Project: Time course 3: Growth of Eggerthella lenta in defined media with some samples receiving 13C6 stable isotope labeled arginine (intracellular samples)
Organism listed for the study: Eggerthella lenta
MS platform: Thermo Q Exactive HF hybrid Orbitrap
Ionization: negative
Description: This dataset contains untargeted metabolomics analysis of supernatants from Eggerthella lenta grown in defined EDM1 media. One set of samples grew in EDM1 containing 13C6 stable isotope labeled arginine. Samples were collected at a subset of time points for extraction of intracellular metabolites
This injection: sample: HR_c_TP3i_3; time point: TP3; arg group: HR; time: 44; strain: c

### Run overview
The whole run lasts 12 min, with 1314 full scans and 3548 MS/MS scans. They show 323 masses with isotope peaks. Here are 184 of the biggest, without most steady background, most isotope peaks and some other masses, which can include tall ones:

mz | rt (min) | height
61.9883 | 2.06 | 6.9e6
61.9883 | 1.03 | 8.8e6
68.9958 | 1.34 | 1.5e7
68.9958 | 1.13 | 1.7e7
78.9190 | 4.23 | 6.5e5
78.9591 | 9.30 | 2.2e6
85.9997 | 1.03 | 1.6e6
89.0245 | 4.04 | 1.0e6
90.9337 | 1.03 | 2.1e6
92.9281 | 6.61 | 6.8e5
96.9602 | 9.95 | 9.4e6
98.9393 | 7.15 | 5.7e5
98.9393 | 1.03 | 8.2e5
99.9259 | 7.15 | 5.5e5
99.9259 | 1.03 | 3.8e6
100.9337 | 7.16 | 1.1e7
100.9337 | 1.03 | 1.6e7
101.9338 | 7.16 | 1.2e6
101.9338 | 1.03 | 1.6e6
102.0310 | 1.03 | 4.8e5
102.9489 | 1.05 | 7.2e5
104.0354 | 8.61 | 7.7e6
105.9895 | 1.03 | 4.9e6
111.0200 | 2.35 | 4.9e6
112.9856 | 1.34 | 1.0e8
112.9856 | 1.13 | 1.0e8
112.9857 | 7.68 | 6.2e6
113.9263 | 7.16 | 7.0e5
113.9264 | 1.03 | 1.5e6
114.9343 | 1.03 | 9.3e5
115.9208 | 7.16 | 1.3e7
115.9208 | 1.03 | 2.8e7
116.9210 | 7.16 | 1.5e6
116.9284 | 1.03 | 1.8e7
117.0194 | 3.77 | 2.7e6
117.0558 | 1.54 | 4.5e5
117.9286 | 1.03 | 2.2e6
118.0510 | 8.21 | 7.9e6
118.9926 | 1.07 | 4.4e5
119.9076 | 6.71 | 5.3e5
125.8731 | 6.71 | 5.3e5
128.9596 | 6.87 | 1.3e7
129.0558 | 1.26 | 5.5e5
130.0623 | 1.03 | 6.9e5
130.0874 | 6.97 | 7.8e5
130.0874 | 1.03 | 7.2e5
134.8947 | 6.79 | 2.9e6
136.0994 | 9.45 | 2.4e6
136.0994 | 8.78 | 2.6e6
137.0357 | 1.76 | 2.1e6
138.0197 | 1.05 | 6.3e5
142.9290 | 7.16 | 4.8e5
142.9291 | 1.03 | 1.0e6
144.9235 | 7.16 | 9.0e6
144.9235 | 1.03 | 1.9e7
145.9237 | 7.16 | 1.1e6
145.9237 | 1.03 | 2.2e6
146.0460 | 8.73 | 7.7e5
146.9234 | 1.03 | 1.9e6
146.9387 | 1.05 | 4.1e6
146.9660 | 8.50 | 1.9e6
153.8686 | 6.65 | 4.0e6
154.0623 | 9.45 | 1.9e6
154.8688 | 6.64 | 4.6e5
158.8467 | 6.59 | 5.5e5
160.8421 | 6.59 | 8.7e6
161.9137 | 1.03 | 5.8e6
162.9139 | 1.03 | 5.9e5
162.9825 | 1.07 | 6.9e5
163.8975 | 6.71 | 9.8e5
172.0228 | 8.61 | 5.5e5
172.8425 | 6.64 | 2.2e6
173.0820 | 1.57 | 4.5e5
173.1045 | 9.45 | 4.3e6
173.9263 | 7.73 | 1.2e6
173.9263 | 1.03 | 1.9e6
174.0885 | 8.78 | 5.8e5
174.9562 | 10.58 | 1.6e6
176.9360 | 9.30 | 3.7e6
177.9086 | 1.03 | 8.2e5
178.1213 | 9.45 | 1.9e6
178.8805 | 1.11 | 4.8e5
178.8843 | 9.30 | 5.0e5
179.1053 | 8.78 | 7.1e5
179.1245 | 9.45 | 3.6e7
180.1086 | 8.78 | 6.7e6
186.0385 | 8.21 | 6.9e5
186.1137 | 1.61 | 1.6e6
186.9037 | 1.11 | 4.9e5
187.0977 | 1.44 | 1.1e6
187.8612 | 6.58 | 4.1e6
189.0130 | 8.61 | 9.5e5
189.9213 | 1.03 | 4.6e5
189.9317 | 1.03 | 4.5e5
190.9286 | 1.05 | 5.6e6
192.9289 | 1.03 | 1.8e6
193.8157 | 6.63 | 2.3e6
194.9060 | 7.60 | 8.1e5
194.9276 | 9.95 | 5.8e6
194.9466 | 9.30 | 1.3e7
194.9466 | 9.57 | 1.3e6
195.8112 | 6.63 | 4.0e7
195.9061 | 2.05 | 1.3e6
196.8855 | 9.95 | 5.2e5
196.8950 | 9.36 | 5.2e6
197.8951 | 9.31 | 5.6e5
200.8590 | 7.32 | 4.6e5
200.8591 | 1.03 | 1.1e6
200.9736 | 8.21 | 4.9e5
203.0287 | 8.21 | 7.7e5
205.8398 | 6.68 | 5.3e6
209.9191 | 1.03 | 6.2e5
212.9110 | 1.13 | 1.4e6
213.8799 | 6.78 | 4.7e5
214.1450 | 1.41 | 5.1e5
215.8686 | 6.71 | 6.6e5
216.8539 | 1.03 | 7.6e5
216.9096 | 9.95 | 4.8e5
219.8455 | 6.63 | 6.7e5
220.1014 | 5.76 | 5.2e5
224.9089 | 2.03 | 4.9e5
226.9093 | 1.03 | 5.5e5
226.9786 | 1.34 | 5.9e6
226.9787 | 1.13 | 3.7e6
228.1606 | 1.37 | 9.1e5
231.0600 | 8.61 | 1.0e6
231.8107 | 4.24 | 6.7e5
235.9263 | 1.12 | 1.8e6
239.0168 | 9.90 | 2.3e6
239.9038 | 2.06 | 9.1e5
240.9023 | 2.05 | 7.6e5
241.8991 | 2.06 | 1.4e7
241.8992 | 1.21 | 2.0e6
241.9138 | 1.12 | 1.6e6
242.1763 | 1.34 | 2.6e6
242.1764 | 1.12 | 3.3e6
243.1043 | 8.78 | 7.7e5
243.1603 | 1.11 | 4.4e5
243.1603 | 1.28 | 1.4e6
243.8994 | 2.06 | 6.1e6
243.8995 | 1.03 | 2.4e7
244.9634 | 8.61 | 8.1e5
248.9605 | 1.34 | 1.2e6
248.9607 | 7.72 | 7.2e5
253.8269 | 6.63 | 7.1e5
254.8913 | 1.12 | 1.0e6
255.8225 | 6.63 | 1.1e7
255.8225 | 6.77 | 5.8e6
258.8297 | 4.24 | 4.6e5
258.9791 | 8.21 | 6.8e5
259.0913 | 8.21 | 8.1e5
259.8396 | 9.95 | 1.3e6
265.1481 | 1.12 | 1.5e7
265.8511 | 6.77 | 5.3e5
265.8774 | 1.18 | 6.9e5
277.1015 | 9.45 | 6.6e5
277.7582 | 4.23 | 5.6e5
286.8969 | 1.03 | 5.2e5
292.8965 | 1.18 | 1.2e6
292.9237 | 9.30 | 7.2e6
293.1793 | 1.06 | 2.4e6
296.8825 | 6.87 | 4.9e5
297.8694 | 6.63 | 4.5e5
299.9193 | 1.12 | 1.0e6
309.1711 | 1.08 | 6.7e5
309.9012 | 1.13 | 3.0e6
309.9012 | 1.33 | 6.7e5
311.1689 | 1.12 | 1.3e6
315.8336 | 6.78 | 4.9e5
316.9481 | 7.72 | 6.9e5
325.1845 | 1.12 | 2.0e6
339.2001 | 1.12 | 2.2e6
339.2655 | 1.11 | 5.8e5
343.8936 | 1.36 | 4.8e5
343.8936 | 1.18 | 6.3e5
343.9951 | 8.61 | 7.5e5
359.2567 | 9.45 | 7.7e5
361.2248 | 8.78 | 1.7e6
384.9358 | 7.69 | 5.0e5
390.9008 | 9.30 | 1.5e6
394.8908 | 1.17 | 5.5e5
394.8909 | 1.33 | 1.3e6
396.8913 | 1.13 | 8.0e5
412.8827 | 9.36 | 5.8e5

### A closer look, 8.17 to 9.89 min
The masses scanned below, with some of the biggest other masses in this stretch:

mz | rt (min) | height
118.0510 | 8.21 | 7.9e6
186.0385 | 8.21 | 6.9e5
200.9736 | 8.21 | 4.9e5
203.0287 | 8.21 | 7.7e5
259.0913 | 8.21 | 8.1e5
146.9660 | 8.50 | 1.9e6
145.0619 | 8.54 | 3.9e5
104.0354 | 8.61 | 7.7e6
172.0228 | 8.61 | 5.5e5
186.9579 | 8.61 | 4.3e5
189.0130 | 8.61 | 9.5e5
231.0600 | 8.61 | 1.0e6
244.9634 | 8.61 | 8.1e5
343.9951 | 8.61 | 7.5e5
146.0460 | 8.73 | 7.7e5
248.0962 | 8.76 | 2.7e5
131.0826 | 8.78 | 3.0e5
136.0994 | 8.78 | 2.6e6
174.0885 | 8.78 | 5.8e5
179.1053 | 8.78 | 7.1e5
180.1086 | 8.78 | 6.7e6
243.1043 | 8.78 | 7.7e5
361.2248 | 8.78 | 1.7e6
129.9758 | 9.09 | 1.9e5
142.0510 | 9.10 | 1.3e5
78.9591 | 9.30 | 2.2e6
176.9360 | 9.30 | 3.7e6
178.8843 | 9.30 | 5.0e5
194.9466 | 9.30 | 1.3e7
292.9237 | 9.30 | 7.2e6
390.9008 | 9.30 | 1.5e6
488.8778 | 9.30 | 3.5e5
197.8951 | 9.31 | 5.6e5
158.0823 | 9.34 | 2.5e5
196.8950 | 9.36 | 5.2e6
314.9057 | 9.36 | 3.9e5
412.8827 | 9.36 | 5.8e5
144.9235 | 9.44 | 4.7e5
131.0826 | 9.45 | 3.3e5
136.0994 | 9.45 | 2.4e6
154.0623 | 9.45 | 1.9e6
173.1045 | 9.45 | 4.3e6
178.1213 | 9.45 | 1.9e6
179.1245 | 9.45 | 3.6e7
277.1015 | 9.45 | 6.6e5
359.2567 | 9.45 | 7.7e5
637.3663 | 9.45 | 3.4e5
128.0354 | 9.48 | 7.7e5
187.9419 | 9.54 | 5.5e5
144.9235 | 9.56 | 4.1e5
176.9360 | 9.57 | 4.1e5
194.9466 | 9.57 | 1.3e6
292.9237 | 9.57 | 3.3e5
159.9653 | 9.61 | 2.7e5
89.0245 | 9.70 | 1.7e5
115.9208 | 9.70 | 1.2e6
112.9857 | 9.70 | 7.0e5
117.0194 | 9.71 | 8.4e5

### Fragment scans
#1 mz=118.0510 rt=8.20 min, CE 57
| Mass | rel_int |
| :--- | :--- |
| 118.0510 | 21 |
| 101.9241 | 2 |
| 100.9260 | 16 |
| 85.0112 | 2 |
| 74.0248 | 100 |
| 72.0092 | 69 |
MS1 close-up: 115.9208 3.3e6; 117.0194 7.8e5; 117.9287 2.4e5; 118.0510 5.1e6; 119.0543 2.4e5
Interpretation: The ion is C4H8NO3-.
Peak assignments:
  72.0092 C2H2NO2- (C2H6O lost)
  74.0248 C2H4NO2- (C2H4O lost)
  118.0510 C4H8NO3- (precursor)

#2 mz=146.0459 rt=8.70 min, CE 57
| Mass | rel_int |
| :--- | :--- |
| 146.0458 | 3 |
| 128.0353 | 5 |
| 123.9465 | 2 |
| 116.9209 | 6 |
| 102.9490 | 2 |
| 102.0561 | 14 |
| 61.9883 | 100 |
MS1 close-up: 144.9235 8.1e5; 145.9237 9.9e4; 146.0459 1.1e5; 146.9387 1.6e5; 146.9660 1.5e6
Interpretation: The ion is C5H8NO4-.
Peak assignments:
  102.0561 C4H8NO2- (CO2 lost)
  128.0353 C5H6NO3- (H2O lost)
  146.0458 C5H8NO4- (precursor)

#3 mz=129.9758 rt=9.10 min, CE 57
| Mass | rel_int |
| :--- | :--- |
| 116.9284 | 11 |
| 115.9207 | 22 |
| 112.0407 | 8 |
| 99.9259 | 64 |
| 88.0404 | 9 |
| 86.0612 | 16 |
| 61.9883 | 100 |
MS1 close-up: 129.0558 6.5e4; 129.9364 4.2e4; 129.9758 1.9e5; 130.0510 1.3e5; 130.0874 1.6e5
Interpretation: Unassigned. The spectrum may be mixed.

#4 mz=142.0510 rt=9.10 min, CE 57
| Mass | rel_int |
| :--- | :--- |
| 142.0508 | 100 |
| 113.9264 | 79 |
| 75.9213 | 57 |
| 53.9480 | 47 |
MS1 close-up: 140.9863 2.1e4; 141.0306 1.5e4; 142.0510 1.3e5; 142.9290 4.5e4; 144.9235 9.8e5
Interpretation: Ion formula probably C6H8NO3-. Much of the strong signal is not assigned to this ion.

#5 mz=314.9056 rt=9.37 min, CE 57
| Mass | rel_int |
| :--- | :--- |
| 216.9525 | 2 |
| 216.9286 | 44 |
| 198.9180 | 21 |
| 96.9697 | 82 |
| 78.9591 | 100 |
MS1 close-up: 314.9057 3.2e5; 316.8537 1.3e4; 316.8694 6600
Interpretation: Reads as inorganic or metal-containing ion.

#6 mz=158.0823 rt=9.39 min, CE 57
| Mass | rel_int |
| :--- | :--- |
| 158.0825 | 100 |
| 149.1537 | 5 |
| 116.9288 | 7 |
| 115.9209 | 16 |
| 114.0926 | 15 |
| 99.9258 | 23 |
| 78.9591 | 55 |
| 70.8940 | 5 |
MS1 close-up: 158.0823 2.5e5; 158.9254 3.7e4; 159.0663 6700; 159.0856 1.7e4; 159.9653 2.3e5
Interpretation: Ion formula probably C7H12NO3-.

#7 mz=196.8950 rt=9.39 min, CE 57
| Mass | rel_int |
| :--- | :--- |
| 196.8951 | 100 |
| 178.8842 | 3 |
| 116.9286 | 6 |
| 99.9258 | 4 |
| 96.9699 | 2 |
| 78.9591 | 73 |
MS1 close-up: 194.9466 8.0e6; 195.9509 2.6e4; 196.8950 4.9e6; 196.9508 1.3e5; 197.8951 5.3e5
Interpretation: Reads as inorganic or metal-containing ion.

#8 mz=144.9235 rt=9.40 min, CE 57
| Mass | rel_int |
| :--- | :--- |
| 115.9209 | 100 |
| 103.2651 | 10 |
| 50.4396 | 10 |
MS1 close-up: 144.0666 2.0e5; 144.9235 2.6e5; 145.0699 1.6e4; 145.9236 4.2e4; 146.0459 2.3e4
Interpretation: Reads as inorganic or metal-containing ion. This scan alone may not settle the call.

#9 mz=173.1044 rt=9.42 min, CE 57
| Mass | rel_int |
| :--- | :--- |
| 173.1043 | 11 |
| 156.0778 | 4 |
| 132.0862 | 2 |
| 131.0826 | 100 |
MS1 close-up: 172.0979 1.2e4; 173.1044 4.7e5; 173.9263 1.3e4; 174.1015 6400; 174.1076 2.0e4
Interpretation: Arginine, NC(N)=NCCCC(N)C(=O)O; C6H14N4O2, [M-H]-. No standard was run. Likely class: Carboxylic acids and derivatives.
Ranked candidates for C6H14N4O2 [M-H]-:
  0.92 Arginine, NC(N)=NCCCC(N)C(=O)O
  0.08 something else
Peak assignments:
  131.0826 C5H11N2O2- (CH2N2 lost)
  173.1043 C6H13N4O2- (precursor)

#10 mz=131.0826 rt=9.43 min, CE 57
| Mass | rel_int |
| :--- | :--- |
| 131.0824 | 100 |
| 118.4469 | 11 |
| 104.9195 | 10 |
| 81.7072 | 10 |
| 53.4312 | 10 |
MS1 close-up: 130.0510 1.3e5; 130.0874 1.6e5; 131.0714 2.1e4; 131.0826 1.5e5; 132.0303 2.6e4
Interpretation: Appears at about the same time as scan 9, whose fragments include this mass, so it may be a piece formed before the scan. Without that clue: The ion is C5H11N2O2-. Possibly formed in the source.

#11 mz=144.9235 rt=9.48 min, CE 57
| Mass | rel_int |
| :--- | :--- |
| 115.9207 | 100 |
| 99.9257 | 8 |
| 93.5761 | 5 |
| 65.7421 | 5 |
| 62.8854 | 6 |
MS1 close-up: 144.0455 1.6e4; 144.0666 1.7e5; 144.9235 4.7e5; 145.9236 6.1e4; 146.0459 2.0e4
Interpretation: Reads as inorganic or metal-containing ion. This scan alone may not settle the call.

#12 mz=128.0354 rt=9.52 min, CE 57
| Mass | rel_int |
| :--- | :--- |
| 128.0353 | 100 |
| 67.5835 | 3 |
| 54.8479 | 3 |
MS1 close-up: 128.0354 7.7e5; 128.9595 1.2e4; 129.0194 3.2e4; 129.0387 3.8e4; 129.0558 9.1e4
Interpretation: Ion formula probably C5H6NO3-. This scan alone may not settle the call.

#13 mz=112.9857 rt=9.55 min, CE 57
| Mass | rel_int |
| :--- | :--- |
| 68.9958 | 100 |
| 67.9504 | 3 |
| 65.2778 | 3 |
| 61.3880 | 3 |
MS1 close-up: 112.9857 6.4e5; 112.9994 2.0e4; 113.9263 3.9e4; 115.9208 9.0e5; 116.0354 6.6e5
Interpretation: [M-H]- of C2HF3O2, probably Trifluoroacetic acid, O=C(O)C(F)(F)F. Likely class: Carboxylic acids and derivatives. This scan alone may not settle the call.
Ranked candidates for C2HF3O2 [M-H]-:
  0.71 Trifluoroacetic acid, O=C(O)C(F)(F)F
  0.29 something else
Peak assignments:
  68.9958 CF3- (CO2 lost)

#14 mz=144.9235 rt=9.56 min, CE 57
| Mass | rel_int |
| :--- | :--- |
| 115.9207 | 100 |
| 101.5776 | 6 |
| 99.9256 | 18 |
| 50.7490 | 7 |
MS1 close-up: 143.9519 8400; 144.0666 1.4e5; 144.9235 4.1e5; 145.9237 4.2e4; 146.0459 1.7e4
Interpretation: Reads as inorganic or metal-containing ion.

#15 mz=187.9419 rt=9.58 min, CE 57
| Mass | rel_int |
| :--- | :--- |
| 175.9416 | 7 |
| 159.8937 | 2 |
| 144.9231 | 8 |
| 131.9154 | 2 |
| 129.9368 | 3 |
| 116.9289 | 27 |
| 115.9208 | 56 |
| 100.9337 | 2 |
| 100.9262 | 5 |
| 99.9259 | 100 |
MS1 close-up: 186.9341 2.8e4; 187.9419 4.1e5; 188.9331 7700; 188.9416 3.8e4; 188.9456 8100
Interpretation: Reads as inorganic or metal-containing ion.

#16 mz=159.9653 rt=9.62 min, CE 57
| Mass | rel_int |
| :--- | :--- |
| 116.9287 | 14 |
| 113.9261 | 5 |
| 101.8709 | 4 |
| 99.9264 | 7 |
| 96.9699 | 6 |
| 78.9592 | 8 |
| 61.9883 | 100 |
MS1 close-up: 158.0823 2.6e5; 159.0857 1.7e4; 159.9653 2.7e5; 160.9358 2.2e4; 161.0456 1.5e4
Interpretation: Probably not a sample metabolite as such: salt cluster ion, H3NO7P-.

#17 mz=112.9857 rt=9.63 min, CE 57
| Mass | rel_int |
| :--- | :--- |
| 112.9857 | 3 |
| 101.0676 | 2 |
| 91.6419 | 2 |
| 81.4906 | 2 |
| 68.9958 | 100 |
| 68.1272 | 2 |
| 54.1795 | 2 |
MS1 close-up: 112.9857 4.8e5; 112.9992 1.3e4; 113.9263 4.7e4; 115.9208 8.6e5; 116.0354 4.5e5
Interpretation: [M-H]- of C2HF3O2; best candidate, uncertain: Trifluoroacetic acid, O=C(O)C(F)(F)F. This scan alone may not settle the call.
Ranked candidates for C2HF3O2 [M-H]-:
  0.67 Trifluoroacetic acid, O=C(O)C(F)(F)F
  0.04 2,2-difluoro-2-hydroxyacetyl fluoride, O=C(F)C(O)(F)F
  0.29 something else
Peak assignments:
  68.9958 CF3- (CO2 lost)
  112.9857 C2F3O2- (precursor)

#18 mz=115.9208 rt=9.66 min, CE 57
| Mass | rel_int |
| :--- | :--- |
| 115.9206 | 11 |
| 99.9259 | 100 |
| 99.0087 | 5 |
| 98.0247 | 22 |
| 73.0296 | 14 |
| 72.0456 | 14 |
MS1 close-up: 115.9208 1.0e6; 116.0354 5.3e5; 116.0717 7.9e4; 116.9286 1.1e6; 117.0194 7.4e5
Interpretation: No confident match or formula.

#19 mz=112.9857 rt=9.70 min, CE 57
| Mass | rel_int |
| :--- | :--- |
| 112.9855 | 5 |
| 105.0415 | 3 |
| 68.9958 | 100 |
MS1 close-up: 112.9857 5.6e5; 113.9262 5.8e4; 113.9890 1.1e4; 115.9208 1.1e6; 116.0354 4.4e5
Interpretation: Likely formula C2HF3O2 ([M-H]-, ion C2F3O2-). This scan alone may not settle the call.
Ranked candidates for C2HF3O2 [M-H]-:
  0.45 Trifluoroacetic acid, O=C(O)C(F)(F)F
  0.05 2,2-difluoro-2-hydroxyacetyl fluoride, O=C(F)C(O)(F)F
  0.03 3,3,4-trifluorodioxetane, FC1OOC1(F)F
  0.47 something else
Peak assignments:
  68.9958 CF3- (CO2 lost)
  112.9855 C2F3O2- (precursor)

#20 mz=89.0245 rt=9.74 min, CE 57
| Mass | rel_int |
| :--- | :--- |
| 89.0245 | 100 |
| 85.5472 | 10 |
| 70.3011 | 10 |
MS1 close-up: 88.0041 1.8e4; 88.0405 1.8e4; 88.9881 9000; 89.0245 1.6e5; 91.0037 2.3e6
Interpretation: Ion formula probably C3H5O3-. This scan alone may not settle the call.

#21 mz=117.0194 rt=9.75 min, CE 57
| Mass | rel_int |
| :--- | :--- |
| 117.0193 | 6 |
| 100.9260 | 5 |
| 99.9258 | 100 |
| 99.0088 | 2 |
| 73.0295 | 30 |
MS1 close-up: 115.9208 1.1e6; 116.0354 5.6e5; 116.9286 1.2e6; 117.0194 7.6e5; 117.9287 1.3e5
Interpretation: [M-H]- of C4H6O4, probably Succinic acid, O=C(O)CCC(=O)O. The spectrum may be mixed.

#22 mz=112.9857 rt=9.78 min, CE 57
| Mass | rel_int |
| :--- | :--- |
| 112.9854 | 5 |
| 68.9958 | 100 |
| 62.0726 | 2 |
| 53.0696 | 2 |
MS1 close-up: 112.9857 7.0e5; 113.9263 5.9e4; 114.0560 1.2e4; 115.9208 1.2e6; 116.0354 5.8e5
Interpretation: [M-H]- of C2HF3O2; best candidate, uncertain: Trifluoroacetic acid, O=C(O)C(F)(F)F. Likely class: Carboxylic acids and derivatives.
Ranked candidates for C2HF3O2 [M-H]-:
  0.65 Trifluoroacetic acid, O=C(O)C(F)(F)F
  0.06 2,2-difluoro-2-hydroxyacetyl fluoride, O=C(F)C(O)(F)F
  0.04 3,3,4-trifluorodioxetane, FC1OOC1(F)F
  0.25 something else
Peak assignments:
  68.9958 CF3- (CO2 lost)
  112.9854 C2F3O2- (precursor)

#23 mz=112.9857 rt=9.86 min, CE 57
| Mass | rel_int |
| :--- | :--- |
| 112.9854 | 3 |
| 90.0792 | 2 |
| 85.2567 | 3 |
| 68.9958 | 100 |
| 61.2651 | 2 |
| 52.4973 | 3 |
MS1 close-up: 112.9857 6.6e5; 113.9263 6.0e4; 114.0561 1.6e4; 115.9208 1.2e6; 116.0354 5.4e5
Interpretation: [M-H]- of C2HF3O2, probably Trifluoroacetic acid, O=C(O)C(F)(F)F. Likely class: Carboxylic acids and derivatives. This scan alone may not settle the call.
Ranked candidates for C2HF3O2 [M-H]-:
  0.77 Trifluoroacetic acid, O=C(O)C(F)(F)F
  0.23 something else
Peak assignments:
  68.9958 CF3- (CO2 lost)
  112.9854 C2F3O2- (precursor)

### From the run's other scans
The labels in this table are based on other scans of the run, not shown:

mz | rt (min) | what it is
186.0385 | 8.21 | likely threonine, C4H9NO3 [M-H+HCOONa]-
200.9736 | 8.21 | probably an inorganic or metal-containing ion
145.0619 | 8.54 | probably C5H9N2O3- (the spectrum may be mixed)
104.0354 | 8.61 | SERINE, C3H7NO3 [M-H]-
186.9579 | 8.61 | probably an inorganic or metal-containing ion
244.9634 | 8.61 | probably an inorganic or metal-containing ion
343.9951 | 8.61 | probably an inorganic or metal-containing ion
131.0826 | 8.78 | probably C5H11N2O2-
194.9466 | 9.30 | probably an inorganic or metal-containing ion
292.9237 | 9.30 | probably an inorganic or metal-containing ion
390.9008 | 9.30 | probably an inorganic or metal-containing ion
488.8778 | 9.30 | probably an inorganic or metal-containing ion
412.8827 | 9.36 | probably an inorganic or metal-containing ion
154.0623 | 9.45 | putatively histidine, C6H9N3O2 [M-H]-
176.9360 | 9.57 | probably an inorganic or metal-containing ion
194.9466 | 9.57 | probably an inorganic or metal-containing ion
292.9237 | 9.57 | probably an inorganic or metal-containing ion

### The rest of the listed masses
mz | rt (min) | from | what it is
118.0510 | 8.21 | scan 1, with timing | probably [M-H]- of the molecule that gives 186.0385 (likely threonine)
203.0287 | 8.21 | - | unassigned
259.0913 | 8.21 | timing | probably [2M+Na-2H]- of the molecule that gives 186.0385 (likely threonine)
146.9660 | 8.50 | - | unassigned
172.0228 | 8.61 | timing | probably [M-H+HCOONa]- of the molecule that gives 104.0354 (SERINE)
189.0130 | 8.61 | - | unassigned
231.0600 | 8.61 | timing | probably [2M+Na-2H]- of the molecule that gives 104.0354 (SERINE)
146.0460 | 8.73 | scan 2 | C5H8NO4-
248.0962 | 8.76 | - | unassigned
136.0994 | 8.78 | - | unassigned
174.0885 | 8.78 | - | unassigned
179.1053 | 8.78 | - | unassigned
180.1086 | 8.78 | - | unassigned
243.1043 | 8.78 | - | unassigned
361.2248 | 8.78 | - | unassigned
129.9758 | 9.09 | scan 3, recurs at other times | unassigned (perhaps background, or a peak's tail)
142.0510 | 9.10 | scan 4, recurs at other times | tentatively C6H8NO3- (the spectrum may be mixed) (perhaps background, or a peak's tail)
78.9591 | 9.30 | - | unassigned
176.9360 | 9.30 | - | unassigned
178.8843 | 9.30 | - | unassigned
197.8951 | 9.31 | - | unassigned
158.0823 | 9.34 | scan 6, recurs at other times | tentatively C7H12NO3- (perhaps background, or a peak's tail)
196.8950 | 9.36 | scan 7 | probably an inorganic or metal-containing ion
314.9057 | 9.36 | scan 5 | probably an inorganic or metal-containing ion
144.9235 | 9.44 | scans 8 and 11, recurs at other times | probably an inorganic or metal-containing ion (perhaps background, or a peak's tail)
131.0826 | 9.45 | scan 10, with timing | C5H11N2O2-, probably an in-source fragment of the molecule that gives 173.1045 (Arginine)
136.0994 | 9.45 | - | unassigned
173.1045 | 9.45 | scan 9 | Arginine, C6H14N4O2 [M-H]-
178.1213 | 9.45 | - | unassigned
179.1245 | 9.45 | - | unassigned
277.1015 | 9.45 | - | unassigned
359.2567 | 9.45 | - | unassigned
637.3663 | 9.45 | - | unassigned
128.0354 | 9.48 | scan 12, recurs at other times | tentatively C5H6NO3- (perhaps background, or a peak's tail)
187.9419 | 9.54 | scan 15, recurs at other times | probably an inorganic or metal-containing ion (perhaps background, or a peak's tail)
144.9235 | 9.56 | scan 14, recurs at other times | probably an inorganic or metal-containing ion (perhaps background, or a peak's tail)
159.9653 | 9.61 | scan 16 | probably a salt cluster ion
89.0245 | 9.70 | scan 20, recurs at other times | tentatively C3H5O3- (perhaps background, or a peak's tail)
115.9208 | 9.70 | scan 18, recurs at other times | unassigned (perhaps background, or a peak's tail)
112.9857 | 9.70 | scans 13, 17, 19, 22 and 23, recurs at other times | likely Trifluoroacetic acid, C2HF3O2 [M-H]-, usually a lab contaminant (perhaps background, or a peak's tail)
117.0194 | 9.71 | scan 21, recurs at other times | likely Succinic acid, C4H6O4 [M-H]- (the spectrum may be mixed) (perhaps background, or a peak's tail)

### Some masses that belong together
- At 8.21 min, 3 masses probably come from one molecule, likely threonine (C4H9NO3): 186.0385 [M-H+HCOONa]-, 118.0510 [M-H]- and 259.0913 [2M+Na-2H]-.
- At 8.61 min, 3 masses probably come from one molecule, SERINE (C3H7NO3): 104.0354 [M-H]-, 172.0228 [M-H+HCOONa]- and 231.0600 [2M+Na-2H]-.
- At 9.45 min, 2 masses probably come from one molecule, Arginine (C6H14N4O2): 173.1045 [M-H]- and 131.0826 fragment.